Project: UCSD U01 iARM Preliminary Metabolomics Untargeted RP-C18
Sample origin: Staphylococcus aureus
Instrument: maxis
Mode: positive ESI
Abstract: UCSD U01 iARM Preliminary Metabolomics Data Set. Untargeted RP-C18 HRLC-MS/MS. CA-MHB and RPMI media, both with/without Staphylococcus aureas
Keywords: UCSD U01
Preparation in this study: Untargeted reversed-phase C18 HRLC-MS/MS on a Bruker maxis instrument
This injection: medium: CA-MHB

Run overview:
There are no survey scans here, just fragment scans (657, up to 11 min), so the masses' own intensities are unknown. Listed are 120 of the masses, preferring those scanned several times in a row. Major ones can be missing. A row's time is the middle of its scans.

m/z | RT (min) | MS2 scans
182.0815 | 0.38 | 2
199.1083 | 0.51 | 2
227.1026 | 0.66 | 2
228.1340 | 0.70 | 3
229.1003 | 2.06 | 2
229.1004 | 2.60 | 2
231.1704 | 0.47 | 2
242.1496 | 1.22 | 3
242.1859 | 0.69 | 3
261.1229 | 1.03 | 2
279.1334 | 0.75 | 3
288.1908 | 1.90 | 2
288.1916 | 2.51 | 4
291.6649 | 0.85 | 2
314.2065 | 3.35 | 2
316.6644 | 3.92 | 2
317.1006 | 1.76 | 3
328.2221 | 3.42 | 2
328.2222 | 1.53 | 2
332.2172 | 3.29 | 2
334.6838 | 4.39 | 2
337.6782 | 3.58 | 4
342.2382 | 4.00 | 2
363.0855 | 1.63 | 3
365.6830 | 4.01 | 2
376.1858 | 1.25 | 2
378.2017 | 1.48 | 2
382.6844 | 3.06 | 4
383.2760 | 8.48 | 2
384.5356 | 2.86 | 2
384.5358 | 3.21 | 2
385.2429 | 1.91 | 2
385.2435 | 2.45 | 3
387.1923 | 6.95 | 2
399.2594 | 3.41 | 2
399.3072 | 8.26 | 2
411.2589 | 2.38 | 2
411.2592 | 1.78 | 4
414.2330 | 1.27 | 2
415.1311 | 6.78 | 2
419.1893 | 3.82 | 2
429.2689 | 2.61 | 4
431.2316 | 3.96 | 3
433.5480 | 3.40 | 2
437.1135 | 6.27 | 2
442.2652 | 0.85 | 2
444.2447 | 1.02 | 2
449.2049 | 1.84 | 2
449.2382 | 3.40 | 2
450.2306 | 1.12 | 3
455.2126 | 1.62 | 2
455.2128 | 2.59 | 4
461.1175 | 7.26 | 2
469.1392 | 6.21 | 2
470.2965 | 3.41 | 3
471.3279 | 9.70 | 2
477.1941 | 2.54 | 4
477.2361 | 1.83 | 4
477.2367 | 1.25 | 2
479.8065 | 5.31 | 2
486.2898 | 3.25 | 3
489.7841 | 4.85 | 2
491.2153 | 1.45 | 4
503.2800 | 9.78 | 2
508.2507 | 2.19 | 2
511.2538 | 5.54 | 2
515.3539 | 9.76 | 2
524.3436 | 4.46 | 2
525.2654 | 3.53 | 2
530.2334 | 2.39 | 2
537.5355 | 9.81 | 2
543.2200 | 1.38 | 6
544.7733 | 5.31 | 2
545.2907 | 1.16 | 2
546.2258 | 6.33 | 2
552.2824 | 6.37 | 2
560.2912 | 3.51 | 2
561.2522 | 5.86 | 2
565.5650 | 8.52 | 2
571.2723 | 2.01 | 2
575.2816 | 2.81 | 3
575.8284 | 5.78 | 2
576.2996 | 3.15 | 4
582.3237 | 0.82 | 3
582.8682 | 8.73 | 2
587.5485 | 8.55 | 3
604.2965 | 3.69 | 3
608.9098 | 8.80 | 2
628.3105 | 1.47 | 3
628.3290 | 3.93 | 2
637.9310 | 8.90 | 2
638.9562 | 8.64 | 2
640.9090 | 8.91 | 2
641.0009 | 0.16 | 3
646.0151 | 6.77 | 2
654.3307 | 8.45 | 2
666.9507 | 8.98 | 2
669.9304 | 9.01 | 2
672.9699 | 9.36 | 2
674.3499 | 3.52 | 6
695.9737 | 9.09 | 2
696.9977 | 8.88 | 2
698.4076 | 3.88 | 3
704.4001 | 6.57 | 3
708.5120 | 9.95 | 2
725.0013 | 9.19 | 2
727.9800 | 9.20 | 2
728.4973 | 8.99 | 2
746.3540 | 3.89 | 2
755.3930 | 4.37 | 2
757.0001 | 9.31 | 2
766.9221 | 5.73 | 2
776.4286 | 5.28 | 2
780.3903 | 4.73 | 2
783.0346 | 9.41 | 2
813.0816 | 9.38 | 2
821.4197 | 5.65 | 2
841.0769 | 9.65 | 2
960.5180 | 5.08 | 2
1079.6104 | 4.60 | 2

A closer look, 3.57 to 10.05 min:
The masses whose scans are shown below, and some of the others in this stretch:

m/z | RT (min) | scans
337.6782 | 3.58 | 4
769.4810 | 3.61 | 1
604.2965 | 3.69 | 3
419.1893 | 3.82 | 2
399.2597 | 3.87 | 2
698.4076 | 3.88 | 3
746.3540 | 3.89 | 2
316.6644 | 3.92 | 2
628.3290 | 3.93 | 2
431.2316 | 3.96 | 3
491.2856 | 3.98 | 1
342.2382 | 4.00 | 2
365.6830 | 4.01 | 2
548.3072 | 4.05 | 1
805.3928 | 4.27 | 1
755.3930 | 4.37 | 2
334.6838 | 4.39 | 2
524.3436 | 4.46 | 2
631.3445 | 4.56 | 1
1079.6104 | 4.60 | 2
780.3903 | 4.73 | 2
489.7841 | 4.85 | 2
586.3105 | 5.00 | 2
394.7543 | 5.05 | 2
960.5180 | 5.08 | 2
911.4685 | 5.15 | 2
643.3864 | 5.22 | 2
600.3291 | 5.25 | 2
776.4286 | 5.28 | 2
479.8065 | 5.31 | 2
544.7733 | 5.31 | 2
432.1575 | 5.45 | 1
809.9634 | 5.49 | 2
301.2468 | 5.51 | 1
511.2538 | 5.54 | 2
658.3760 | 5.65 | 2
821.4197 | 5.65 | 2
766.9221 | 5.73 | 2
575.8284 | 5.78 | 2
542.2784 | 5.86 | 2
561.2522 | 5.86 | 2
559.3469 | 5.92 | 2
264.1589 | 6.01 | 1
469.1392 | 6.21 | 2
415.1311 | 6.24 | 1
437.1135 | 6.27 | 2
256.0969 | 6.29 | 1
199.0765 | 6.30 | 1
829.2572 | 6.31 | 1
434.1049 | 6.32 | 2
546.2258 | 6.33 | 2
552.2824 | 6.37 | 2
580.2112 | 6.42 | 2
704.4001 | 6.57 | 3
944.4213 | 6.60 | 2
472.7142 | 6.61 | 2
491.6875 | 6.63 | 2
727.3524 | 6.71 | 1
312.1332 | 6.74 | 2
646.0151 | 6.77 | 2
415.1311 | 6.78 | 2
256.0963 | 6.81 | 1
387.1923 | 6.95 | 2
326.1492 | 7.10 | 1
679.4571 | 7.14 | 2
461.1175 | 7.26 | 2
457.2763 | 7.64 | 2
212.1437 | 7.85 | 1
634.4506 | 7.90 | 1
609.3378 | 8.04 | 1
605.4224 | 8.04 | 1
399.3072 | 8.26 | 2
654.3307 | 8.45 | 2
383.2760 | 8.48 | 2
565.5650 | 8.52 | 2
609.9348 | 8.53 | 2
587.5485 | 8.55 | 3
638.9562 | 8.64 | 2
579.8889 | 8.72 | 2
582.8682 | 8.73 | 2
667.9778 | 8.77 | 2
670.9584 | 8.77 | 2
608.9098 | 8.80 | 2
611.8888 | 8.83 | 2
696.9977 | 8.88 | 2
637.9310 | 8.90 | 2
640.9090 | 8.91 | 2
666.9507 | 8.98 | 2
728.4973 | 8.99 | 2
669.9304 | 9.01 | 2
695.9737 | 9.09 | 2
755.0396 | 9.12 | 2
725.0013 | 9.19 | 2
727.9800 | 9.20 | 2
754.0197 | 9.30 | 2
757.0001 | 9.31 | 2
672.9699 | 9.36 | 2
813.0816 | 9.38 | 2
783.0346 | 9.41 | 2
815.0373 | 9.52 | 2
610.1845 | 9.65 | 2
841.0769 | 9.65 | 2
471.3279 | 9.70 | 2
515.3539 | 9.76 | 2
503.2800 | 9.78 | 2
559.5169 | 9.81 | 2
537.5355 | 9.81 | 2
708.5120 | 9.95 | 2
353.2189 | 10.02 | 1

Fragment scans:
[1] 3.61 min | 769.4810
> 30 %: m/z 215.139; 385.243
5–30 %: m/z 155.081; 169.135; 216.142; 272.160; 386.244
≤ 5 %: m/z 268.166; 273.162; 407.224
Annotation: The ion is C36H65N8O10+. Class: Polypeptides.

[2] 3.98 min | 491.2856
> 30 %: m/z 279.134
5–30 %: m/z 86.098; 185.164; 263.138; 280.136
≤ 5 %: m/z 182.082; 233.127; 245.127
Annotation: Fragments: 185.164 C10H21N2O+, 182.082 C9H12NO3+, 86.098 C5H12N+. C25H39N4O6+; most likely C25H38N4O6 as [M+H]+. No structure assigned.
Chance of each structure for C25H38N4O6 [M+H]+: CCC(C)C(NC(=O)C(N)C(C)C)C(=O)N1CCCC1C(=O)NC(Cc1ccc(O)cc1)C(=O)O (in silico), p=0.05; CC(C)CC(N)C(=O)NC(C(=O)N1CCCC1C(=O)NC(Cc1ccc(O)cc1)C(=O)O)C(C)C (in silico), p=0.03; CCC(C)C(N)C(=O)NC(C(=O)N1CCCC1C(=O)NC(Cc1ccc(O)cc1)C(=O)O)C(C)C (in silico), p=0.03; CC(C)CC(NC(=O)C(N)C(C)C)C(=O)N1CCCC1C(=O)NC(Cc1ccc(O)cc1)C(=O)O (in silico), p=0.03; something else, p=0.86

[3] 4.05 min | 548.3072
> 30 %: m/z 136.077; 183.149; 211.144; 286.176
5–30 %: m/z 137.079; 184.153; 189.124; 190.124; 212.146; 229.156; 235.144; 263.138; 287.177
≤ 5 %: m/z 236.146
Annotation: Assigned product ions: 235.144 C13H19N2O2+, 229.156 C11H21N2O3+, 211.144 C11H19N2O2+, 189.124 C8H17N2O3+, 183.149 C10H19N2O+, 136.077 C8H10NO+. The ion is C27H42N5O7+. Class: Polypeptides.

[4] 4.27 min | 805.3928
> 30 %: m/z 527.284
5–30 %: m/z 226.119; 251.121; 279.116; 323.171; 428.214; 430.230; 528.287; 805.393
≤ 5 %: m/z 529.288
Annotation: C37H57N8O10S+; most likely C37H56N8O10S as [M+H]+. No structure assigned.
Chance of each structure for C37H56N8O10S [M+H]+: CSCCC(N)C(=O)NC(Cc1ccccc1)C(=O)N1CCCC1C(=O)N1CCCC1C(=O)NC(CCC(N)=O)C(=O)NC(CO)C(=O)NC(C(=O)O)C(C)C (in silico), p=0.21; something else, p=0.79

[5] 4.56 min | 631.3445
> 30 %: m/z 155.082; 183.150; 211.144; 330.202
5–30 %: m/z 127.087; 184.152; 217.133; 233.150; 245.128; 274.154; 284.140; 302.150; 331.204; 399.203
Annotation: Assigned ions: 211.144 C11H19N2O2+, 183.150 C10H19N2O+. C31H47N6O8+; most likely C31H46N6O8 as [M+H]+. No structure assigned. Class: Polypeptides.

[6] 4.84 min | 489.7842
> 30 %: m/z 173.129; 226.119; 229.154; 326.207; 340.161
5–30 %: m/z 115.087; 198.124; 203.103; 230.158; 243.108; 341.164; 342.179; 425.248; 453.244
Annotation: Small ions: 115.087 C5H11N2O+.

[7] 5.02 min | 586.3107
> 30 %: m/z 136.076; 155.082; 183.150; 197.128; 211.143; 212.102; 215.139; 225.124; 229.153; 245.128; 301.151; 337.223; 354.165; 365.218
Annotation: Tentative composition C26H44N5O10+. The call may need more than this one scan.

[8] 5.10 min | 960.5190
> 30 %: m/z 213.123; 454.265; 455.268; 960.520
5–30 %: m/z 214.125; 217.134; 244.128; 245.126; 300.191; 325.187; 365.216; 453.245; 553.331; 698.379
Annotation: C49H70N9O11+; most likely C49H69N9O11 as [M+H]+. No structure assigned. A better scan would help confirm this.

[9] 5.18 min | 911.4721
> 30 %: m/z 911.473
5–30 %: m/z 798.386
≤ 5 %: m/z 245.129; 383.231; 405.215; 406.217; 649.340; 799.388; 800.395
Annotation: C46H64N8NaO10+; most likely C46H64N8O10 as [M+Na]+. No structure assigned. Class: Carboxylic acids and derivatives. This ion alone may not settle the call.

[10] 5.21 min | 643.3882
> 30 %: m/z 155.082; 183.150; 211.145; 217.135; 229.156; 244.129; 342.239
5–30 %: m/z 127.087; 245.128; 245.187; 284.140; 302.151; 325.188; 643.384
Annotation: Fragments: 244.129 C10H18N3O4+, 229.156 C11H21N2O3+, 217.135 C13H17N2O+, 211.145 C11H19N2O2+, 183.150 C10H19N2O+, 155.082 C7H11N2O2+. C33H51N6O7+; most likely C33H50N6O7 as [M+H]+. No structure assigned. Class: Polypeptides.
Chance of each structure for C33H50N6O7 [M+H]+: CCC(C)C(NC(=O)C1CCCN1C(=O)C(Cc1ccccc1)NC(=O)C1CCCN1C(=O)CN)C(=O)NC(CC(C)C)C(=O)O, p=0.14; CCC(C)C(NC(=O)C(NC(=O)C1CCCN1C(=O)C(Cc1ccccc1)NC(=O)C1CCCN1C(=O)CN)C(C)CC)C(=O)O, p=0.09; CC(C)CC(NC(=O)C(CC(C)C)NC(=O)C1CCCN1C(=O)C(Cc1ccccc1)NC(=O)C1CCCN1C(=O)CN)C(=O)O (in silico), p=0.04; something else, p=0.73

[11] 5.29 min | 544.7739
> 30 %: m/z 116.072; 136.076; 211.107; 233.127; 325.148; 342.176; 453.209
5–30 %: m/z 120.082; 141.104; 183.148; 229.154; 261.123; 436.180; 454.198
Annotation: Small ions: 116.072 C5H10NO2+.

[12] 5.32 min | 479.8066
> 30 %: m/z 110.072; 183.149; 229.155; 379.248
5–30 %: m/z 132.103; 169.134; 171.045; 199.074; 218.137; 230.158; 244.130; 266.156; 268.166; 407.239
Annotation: No annotation.

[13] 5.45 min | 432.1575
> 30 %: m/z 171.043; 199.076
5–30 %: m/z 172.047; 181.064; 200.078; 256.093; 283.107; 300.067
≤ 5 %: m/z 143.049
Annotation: Assigned ions: 283.107 C16H15N2O3+, 143.049 C10H7O+. The ion is C21H26N3O5S+. Class: Carboxylic acids and derivatives.

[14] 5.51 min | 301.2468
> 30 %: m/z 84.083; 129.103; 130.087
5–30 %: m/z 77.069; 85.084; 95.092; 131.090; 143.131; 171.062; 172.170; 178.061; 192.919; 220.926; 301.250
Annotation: Fragments: 172.170 C10H22NO+, 130.087 C6H12NO2+, 129.103 C6H13N2O+, 84.083 C5H10N+. Likely Lys-C10:0, CCCCCCCCCC(=O)NC(CCCCN)C(=O)O or a close isomer (C16H32N2O3, [M+H]+). Class: Carboxylic acids and derivatives.
Chance of each structure for C16H32N2O3 [M+H]+: Lys-C10:0, CCCCCCCCCC(=O)NC(CCCCN)C(=O)O, p=0.43; C10:0 N-Acyl Lysine, CCCCCCCCCC(=O)NCCCCC(N)C(=O)O, p=0.03; something else, p=0.54

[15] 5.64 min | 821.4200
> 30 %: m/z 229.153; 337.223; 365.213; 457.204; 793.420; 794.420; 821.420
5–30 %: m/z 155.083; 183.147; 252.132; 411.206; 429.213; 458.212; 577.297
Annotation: Peaks explained: 794.420 C40H56N7O10+, 252.132 C7H18N5O5+, 155.083 C7H11N2O2+. C41H57N8O10+; most likely C41H56N8O10 as [M+H]+. No structure assigned.

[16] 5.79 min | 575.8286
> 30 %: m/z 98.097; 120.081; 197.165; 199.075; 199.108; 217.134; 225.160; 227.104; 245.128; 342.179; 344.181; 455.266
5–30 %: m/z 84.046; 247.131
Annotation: Small ions: 98.097 C6H12N+, 84.046 C4H6NO+. Possible markers: 84.046 (glutamate or glutamine fragment).

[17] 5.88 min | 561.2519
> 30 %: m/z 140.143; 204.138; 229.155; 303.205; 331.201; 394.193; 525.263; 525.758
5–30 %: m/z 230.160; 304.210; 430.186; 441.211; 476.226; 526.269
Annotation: Ion C33H35F2N2O4+; neutral C33H34F2N2O4, RDBE 17; structure open.

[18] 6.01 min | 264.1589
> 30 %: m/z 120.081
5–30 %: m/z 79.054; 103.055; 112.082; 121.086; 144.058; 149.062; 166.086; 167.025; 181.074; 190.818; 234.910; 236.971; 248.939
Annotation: Fragments: 166.086 C9H12NO2+, 120.081 C8H10N+, 103.055 C8H7+. C15H22NO3+; most likely C15H21NO3 as [M+H]+. No structure assigned. Class: Carboxylic acids and derivatives.
Chance of each structure for C15H21NO3 [M+H]+: Phe-C6:0, CCCCCC(=O)NC(Cc1ccccc1)C(=O)O, p=0.32; 2-(4-methylpentanoylamino)-3-phenylpropanoic acid, CC(C)CCC(=O)NC(Cc1ccccc1)C(=O)O, p=0.21; something else, p=0.47

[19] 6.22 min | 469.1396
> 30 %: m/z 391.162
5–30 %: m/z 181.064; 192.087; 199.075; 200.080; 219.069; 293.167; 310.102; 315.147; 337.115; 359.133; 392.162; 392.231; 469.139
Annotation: Tentative composition C22H26N2NaO6S+. This ion alone may not settle the call.

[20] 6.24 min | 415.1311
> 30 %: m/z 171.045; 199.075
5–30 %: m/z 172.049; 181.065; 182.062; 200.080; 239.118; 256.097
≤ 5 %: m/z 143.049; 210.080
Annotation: Assigned product ions: 256.097 C15H14NO3+, 239.118 C15H15N2O+, 182.062 C12H8NO+. Putatively nafcillin (C21H22N2O5S, [M+H]+): CCOc1ccc2ccccc2c1C(=O)NC1C(=O)N2C1SC(C)(C)C2C(=O)O. (Carboxylic acids and derivatives)

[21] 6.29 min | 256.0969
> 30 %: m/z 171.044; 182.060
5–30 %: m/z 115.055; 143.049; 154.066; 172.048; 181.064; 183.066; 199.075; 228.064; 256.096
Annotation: Fragments: 228.064 C13H10NO3+, 199.075 C13H11O2+, 182.060 C12H8NO+, 181.064 C13H9O+, 171.044 C11H7O2+, 154.066 C11H8N+. The ion is C15H14NO3+.

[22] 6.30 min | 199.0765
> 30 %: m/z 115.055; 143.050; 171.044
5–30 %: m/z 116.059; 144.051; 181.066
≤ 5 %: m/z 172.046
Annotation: Peaks explained: 143.050 C10H7O+, 115.055 C9H7+. The ion is C13H11O2+.
Chance of each structure for C13H12O3 [M+H-H2O]+: 2-ethoxynaphthalene-1-carboxylic acid, CCOc1ccc2ccccc2c1C(=O)O, p=0.43; 1-ethoxynaphthalene-2-carboxylic acid, CCOc1c(C(=O)O)ccc2ccccc12, p=0.05; something else, p=0.52

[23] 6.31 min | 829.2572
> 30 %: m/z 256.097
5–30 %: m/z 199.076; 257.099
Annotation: Appears at about the same time as scan 20, and the two masses fit one molecule, C21H22N2O5S, as [M+H]+ there and [2M+H]+ here. That would make the ion C42H45N4O10S2+.

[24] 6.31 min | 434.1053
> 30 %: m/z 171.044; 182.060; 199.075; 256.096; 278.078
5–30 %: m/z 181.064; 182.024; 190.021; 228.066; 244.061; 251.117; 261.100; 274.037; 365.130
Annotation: Tentative formulas, best first: C20H20NO10+, score 0.18; C18H21NNaO10+, score 0.16; C15H20N3O12+, score 0.10.

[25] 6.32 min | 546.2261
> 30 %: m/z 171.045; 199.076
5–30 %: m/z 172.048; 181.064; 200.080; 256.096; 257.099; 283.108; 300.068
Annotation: Tentative composition C27H36N3O7S+.

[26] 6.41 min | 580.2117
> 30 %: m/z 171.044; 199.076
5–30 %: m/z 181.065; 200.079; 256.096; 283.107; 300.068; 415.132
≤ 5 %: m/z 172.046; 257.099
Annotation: Tentative composition C30H34N3O7S+.

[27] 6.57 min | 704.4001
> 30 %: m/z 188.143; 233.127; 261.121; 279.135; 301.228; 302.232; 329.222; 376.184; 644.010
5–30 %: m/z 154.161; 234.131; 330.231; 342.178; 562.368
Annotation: Fragments: 279.135 C14H19N2O4+, 261.121 C9H17N4O5+. C39H54N5O7+; most likely C39H53N5O7 as [M+H]+. No structure assigned. Class: Carboxylic acids and derivatives.

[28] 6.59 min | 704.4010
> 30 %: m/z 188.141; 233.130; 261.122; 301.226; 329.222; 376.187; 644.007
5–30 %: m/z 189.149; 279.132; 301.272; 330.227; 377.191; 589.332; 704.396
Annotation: C39H54N5O7+; most likely C39H53N5O7 as [M+H]+. No structure assigned. Class: Carboxylic acids and derivatives.

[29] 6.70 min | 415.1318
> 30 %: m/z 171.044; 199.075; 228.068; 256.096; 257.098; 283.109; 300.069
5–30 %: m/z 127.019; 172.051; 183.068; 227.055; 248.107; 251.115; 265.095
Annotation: Peaks explained: 256.096 C15H14NO3+, 248.107 C17H14NO+, 227.055 C14H11OS+. Tentatively nafcillin, CCOc1ccc2ccccc2c1C(O)=NC1C(=O)N2C1SC(C)(C)C2C(=O)O (C21H22N2O5S, [M+H]+).
Chance of each structure for C21H22N2O5S [M+H]+: nafcillin, CCOc1ccc2ccccc2c1C(O)=NC1C(=O)N2C1SC(C)(C)C2C(=O)O, p=0.58; CCOc1ccc2ccccc2c1NC(=O)C1C(=O)N2C1SC(C)(C)C2C(=O)O, p=0.24; something else, p=0.18

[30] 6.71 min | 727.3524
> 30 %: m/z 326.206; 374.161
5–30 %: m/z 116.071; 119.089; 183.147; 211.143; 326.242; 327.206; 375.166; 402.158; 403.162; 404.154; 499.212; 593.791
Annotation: Peaks explained: 119.089 C6H12FO+, 116.071 C5H10NO2+. Best formula C39H44F2N8O4 as [M+H]+; not identified further.

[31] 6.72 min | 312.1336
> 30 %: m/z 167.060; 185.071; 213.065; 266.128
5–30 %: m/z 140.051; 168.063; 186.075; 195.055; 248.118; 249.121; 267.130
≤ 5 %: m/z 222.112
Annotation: Precursor loses CH2O2 to 266.128, CH2O2 + H2O to 248.118. Fragments: 185.071 C11H9N2O+, 167.060 C11H7N2+. Tentatively CC(C)C(NC(=O)c1cc2c(cn1)[nH]c1ccccc12)C(=O)O (C17H17N3O3, [M+H]+).
Chance of each structure for C17H17N3O3 [M+H]+: CC(C)C(NC(=O)c1cc2c(cn1)[nH]c1ccccc12)C(=O)O, p=0.57; CC(C)C(NC(=O)c1nccc2c1[nH]c1ccccc12)C(=O)O (in silico), p=0.05; something else, p=0.38

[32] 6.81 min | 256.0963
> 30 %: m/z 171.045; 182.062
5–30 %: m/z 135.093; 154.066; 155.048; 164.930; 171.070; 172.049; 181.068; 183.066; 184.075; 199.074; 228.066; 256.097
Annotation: Precursor loses C2H4 to 228.066. Fragment formulas: 182.062 C12H8NO+, 171.045 C11H7O2+. Tentative composition C15H14NO3+.

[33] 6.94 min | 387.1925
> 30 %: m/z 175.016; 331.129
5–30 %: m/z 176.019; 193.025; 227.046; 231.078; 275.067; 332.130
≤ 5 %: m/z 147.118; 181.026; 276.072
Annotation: Precursor loses C4H8 to 331.129. Assigned ions: 331.129 C15H24O6P+, 275.067 C11H16O6P+, 231.078 C10H16O4P+, 227.046 C10H12O4P+, 193.025 C6H10O5P+, 175.016 C6H8O4P+. Tentative composition C19H32O6P+.
Chance of each structure for C19H31O6P [M+H]+: CC(C)(C)c1ccc(OP2(=O)OCC(CO)(CO)CO2)c(C(C)(C)C)c1 (in silico), p=0.18; something else, p=0.82

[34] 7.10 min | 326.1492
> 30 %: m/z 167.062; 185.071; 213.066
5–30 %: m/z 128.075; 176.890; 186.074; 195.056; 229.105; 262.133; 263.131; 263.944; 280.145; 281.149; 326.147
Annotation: Assigned ions: 213.066 C12H9N2O2+, 185.071 C11H9N2O+, 167.062 C11H7N2+. C18H20N3O3+; most likely C18H19N3O3 as [M+H]+. No structure assigned.
Chance of each structure for C18H19N3O3 [M+H]+: CC(C)CC(NC(=O)c1cc2c(cn1)[nH]c1ccccc12)C(=O)O, p=0.51; CCC(C)C(NC(=O)c1cc2c(cn1)[nH]c1ccccc12)C(=O)O, p=0.07; something else, p=0.42

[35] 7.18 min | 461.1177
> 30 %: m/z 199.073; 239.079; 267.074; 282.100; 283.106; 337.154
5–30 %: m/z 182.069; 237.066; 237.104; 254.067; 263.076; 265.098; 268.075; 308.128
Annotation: Tentative formulas, best first: C21H21N2O10+, score 0.09.

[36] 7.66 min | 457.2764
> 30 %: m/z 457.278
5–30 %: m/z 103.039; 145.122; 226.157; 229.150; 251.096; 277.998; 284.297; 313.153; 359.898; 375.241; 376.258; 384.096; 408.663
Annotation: Tentative composition C22H42NaO8+. This ion alone may not settle the call.

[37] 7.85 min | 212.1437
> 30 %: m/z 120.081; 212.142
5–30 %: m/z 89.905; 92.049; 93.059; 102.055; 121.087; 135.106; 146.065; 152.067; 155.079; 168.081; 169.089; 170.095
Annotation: Assigned product ions: 170.095 C12H12N+, 168.081 C12H10N+, 120.081 C8H10N+, 92.049 C6H6N+. C15H18N+; most likely C15H17N as [M+H]+. No structure assigned. Class: Benzene and substituted derivatives.
Chance of each structure for C15H17N [M+H]+: N-phenyl-4-propan-2-ylaniline, CC(C)c1ccc(Nc2ccccc2)cc1, p=0.31; something else, p=0.69

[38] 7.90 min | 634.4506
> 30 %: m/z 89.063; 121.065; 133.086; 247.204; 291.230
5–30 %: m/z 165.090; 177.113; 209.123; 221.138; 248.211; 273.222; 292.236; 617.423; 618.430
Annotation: Peaks explained: 291.230 C19H31O2+, 247.204 C17H27O+, 133.086 C6H13O3+, 121.065 C8H9O+. [M+NH4]+ of C33H60O10: Nonoxynol-9, CCCCCCCCCc1ccc(OCCOCCOCCOCCOCCOCCOCCOCCOCCO)cc1, or an isomer much like it. Class: Phenol ethers.
Chance of each structure for C33H60O10 [M+NH4]+: Nonoxynol-9, CCCCCCCCCc1ccc(OCCOCCOCCOCCOCCOCCOCCOCCOCCO)cc1, p=0.50; CCC(C)CCC(CC)c1ccc(OCCOCCOCCOCCOCCOCCOCCOCCOCCO)cc1, p=0.07; CCC(C)CC(C)(CC)c1ccc(OCCOCCOCCOCCOCCOCCOCCOCCOCCO)cc1, p=0.06; CCCCCCC(C)(C)c1ccc(OCCOCCOCCOCCOCCOCCOCCOCCOCCO)cc1, p=0.05; something else, p=0.32

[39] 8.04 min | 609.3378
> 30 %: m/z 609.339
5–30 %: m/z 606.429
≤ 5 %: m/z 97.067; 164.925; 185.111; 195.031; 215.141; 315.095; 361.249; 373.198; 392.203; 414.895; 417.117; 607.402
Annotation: Small ions: 97.067 C6H9O+.

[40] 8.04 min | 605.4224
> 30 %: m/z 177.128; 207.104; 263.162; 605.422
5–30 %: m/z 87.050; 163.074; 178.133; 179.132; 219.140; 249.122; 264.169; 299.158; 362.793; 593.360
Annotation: Tentative composition C30H62NaO10+. This ion alone may not settle the call.

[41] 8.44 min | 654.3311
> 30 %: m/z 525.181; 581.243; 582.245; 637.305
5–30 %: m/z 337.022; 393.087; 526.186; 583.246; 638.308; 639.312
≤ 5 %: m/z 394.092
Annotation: Precursor loses NH3 to 637.305. Tentative formulas, best first: C36H48NO10+, score 0.16; C42H44N3O4+, score 0.14.

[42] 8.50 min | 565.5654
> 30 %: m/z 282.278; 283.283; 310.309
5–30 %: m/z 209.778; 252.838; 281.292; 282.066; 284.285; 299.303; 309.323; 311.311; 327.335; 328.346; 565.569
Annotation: Assigned product ions: 327.335 C20H43N2O+, 310.309 C20H40NO+, 282.278 C18H36NO+. Tentative composition C36H73N2O2+.
Chance of each structure for C36H72N2O2 [M+H]+: N-[2-(hexadecanoylamino)ethyl]octadecanamide, CCCCCCCCCCCCCCCCCC(=O)NCCNC(=O)CCCCCCCCCCCCCCC, p=0.31; N-[4-(hexadecanoylamino)butyl]hexadecanamide, CCCCCCCCCCCCCCCC(=O)NCCCCNC(=O)CCCCCCCCCCCCCCC, p=0.07; something else, p=0.62

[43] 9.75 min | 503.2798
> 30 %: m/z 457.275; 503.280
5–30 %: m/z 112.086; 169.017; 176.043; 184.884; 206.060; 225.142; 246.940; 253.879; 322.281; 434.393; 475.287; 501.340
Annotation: Precursor loses CO to 475.287, CH2O2 to 457.275.

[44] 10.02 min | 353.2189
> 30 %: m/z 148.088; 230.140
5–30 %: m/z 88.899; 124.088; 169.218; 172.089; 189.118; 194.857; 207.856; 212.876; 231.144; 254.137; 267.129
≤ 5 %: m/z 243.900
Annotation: Tentative formulas, best first: C17H29N4O4+, score 0.11.

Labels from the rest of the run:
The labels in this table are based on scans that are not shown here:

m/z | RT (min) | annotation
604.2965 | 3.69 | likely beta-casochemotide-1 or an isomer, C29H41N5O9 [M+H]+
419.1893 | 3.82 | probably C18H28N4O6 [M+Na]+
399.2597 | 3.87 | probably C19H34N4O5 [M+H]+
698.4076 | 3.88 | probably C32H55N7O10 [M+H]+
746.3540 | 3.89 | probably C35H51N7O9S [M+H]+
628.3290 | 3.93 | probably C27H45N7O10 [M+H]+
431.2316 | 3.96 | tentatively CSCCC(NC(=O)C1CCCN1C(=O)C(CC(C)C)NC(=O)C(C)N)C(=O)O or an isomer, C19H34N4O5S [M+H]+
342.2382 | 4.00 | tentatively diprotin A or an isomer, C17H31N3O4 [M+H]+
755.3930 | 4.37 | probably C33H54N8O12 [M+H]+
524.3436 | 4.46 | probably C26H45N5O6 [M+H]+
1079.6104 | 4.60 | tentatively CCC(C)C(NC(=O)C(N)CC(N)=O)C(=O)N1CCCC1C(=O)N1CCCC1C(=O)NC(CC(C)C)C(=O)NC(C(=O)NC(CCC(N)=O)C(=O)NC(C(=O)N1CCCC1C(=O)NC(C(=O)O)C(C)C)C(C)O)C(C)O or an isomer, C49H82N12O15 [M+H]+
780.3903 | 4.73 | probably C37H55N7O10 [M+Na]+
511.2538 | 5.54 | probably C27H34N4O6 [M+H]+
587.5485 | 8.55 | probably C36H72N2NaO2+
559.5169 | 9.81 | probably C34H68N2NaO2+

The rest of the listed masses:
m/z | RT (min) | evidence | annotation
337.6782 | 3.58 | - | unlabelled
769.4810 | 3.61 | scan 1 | C36H65N8O10+
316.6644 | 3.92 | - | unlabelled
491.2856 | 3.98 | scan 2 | probably C25H38N4O6 [M+H]+
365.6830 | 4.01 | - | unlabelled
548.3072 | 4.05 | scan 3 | C27H42N5O7+
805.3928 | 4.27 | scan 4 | probably C37H56N8O10S [M+H]+
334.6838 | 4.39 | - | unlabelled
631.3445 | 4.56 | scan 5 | probably C31H46N6O8 [M+H]+
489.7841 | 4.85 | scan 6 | unlabelled
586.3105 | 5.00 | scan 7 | tentatively C26H44N5O10+
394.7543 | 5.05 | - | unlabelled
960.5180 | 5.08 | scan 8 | probably C49H69N9O11 [M+H]+
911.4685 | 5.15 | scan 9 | probably C46H64N8O10 [M+Na]+
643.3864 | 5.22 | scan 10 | probably C33H50N6O7 [M+H]+
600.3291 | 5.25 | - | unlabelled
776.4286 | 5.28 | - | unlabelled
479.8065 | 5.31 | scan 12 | unlabelled
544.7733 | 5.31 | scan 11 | unlabelled
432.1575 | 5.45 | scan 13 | C21H26N3O5S+
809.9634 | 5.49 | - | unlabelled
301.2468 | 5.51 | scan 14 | likely Lys-C10:0 or an isomer, C16H32N2O3 [M+H]+
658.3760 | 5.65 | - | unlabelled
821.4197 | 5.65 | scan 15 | probably C41H56N8O10 [M+H]+
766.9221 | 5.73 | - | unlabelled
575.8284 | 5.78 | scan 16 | unlabelled
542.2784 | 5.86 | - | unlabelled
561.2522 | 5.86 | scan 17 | C33H35F2N2O4+
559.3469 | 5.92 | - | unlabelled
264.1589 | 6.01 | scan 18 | probably C15H21NO3 [M+H]+
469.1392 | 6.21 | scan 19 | tentatively C22H26N2NaO6S+
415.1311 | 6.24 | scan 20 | putatively nafcillin, C21H22N2O5S [M+H]+
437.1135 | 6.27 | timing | probably [M+Na]+ of the molecule that gives 415.1311 (putatively nafcillin)
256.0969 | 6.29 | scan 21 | C15H14NO3+
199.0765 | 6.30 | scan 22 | C13H11O2+
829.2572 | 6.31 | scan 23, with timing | probably [2M+H]+ of the molecule that gives 415.1311 (putatively nafcillin)
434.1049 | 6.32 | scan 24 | unlabelled
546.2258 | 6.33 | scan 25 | tentatively C27H36N3O7S+
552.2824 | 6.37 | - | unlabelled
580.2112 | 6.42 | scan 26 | tentatively C30H34N3O7S+
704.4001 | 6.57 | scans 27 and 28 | probably C39H53N5O7 [M+H]+
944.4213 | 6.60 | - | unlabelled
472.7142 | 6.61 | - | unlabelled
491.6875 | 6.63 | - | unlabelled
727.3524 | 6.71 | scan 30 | probably C39H44F2N8O4 [M+H]+
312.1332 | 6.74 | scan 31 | tentatively CC(C)C(NC(=O)c1cc2c(cn1)[nH]c1ccccc12)C(=O)O, C17H17N3O3 [M+H]+
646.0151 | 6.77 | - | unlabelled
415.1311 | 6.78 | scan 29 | tentatively nafcillin, C21H22N2O5S [M+H]+
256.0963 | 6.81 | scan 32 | tentatively C15H14NO3+
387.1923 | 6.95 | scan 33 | tentatively C19H32O6P+
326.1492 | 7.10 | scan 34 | probably C18H19N3O3 [M+H]+
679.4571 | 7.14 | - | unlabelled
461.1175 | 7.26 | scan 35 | unlabelled
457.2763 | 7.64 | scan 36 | tentatively C22H42NaO8+
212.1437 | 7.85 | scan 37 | probably C15H17N [M+H]+
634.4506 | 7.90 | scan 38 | Nonoxynol-9 or an isomer, C33H60O10 [M+NH4]+, usually a lab contaminant
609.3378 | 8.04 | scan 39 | unlabelled
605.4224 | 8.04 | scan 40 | tentatively C30H62NaO10+
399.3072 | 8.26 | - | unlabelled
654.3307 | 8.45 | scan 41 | unlabelled
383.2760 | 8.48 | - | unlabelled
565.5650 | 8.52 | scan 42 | tentatively C36H73N2O2+
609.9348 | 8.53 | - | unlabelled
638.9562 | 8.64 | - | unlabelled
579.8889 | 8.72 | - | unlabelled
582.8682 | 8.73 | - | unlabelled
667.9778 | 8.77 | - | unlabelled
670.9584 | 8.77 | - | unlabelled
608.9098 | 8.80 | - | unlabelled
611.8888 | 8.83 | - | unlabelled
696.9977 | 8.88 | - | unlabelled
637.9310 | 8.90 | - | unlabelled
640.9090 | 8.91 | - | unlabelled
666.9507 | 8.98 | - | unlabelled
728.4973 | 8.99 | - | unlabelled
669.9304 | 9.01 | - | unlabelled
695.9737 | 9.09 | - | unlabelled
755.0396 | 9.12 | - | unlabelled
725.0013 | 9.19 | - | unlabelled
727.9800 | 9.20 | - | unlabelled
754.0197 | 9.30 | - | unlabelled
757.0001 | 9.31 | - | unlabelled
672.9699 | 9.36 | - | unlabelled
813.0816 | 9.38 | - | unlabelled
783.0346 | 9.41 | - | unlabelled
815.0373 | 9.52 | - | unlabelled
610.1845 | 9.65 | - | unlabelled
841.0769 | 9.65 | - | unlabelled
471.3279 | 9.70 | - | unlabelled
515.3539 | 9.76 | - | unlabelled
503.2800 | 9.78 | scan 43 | unlabelled
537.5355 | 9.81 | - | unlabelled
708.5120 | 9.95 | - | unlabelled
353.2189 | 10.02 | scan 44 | unlabelled

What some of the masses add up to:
- At 6.24 min, 3 masses probably come from one molecule, putatively nafcillin (C21H22N2O5S): 415.1311 [M+H]+, 437.1135 [M+Na]+ and 829.2572 [2M+H]+.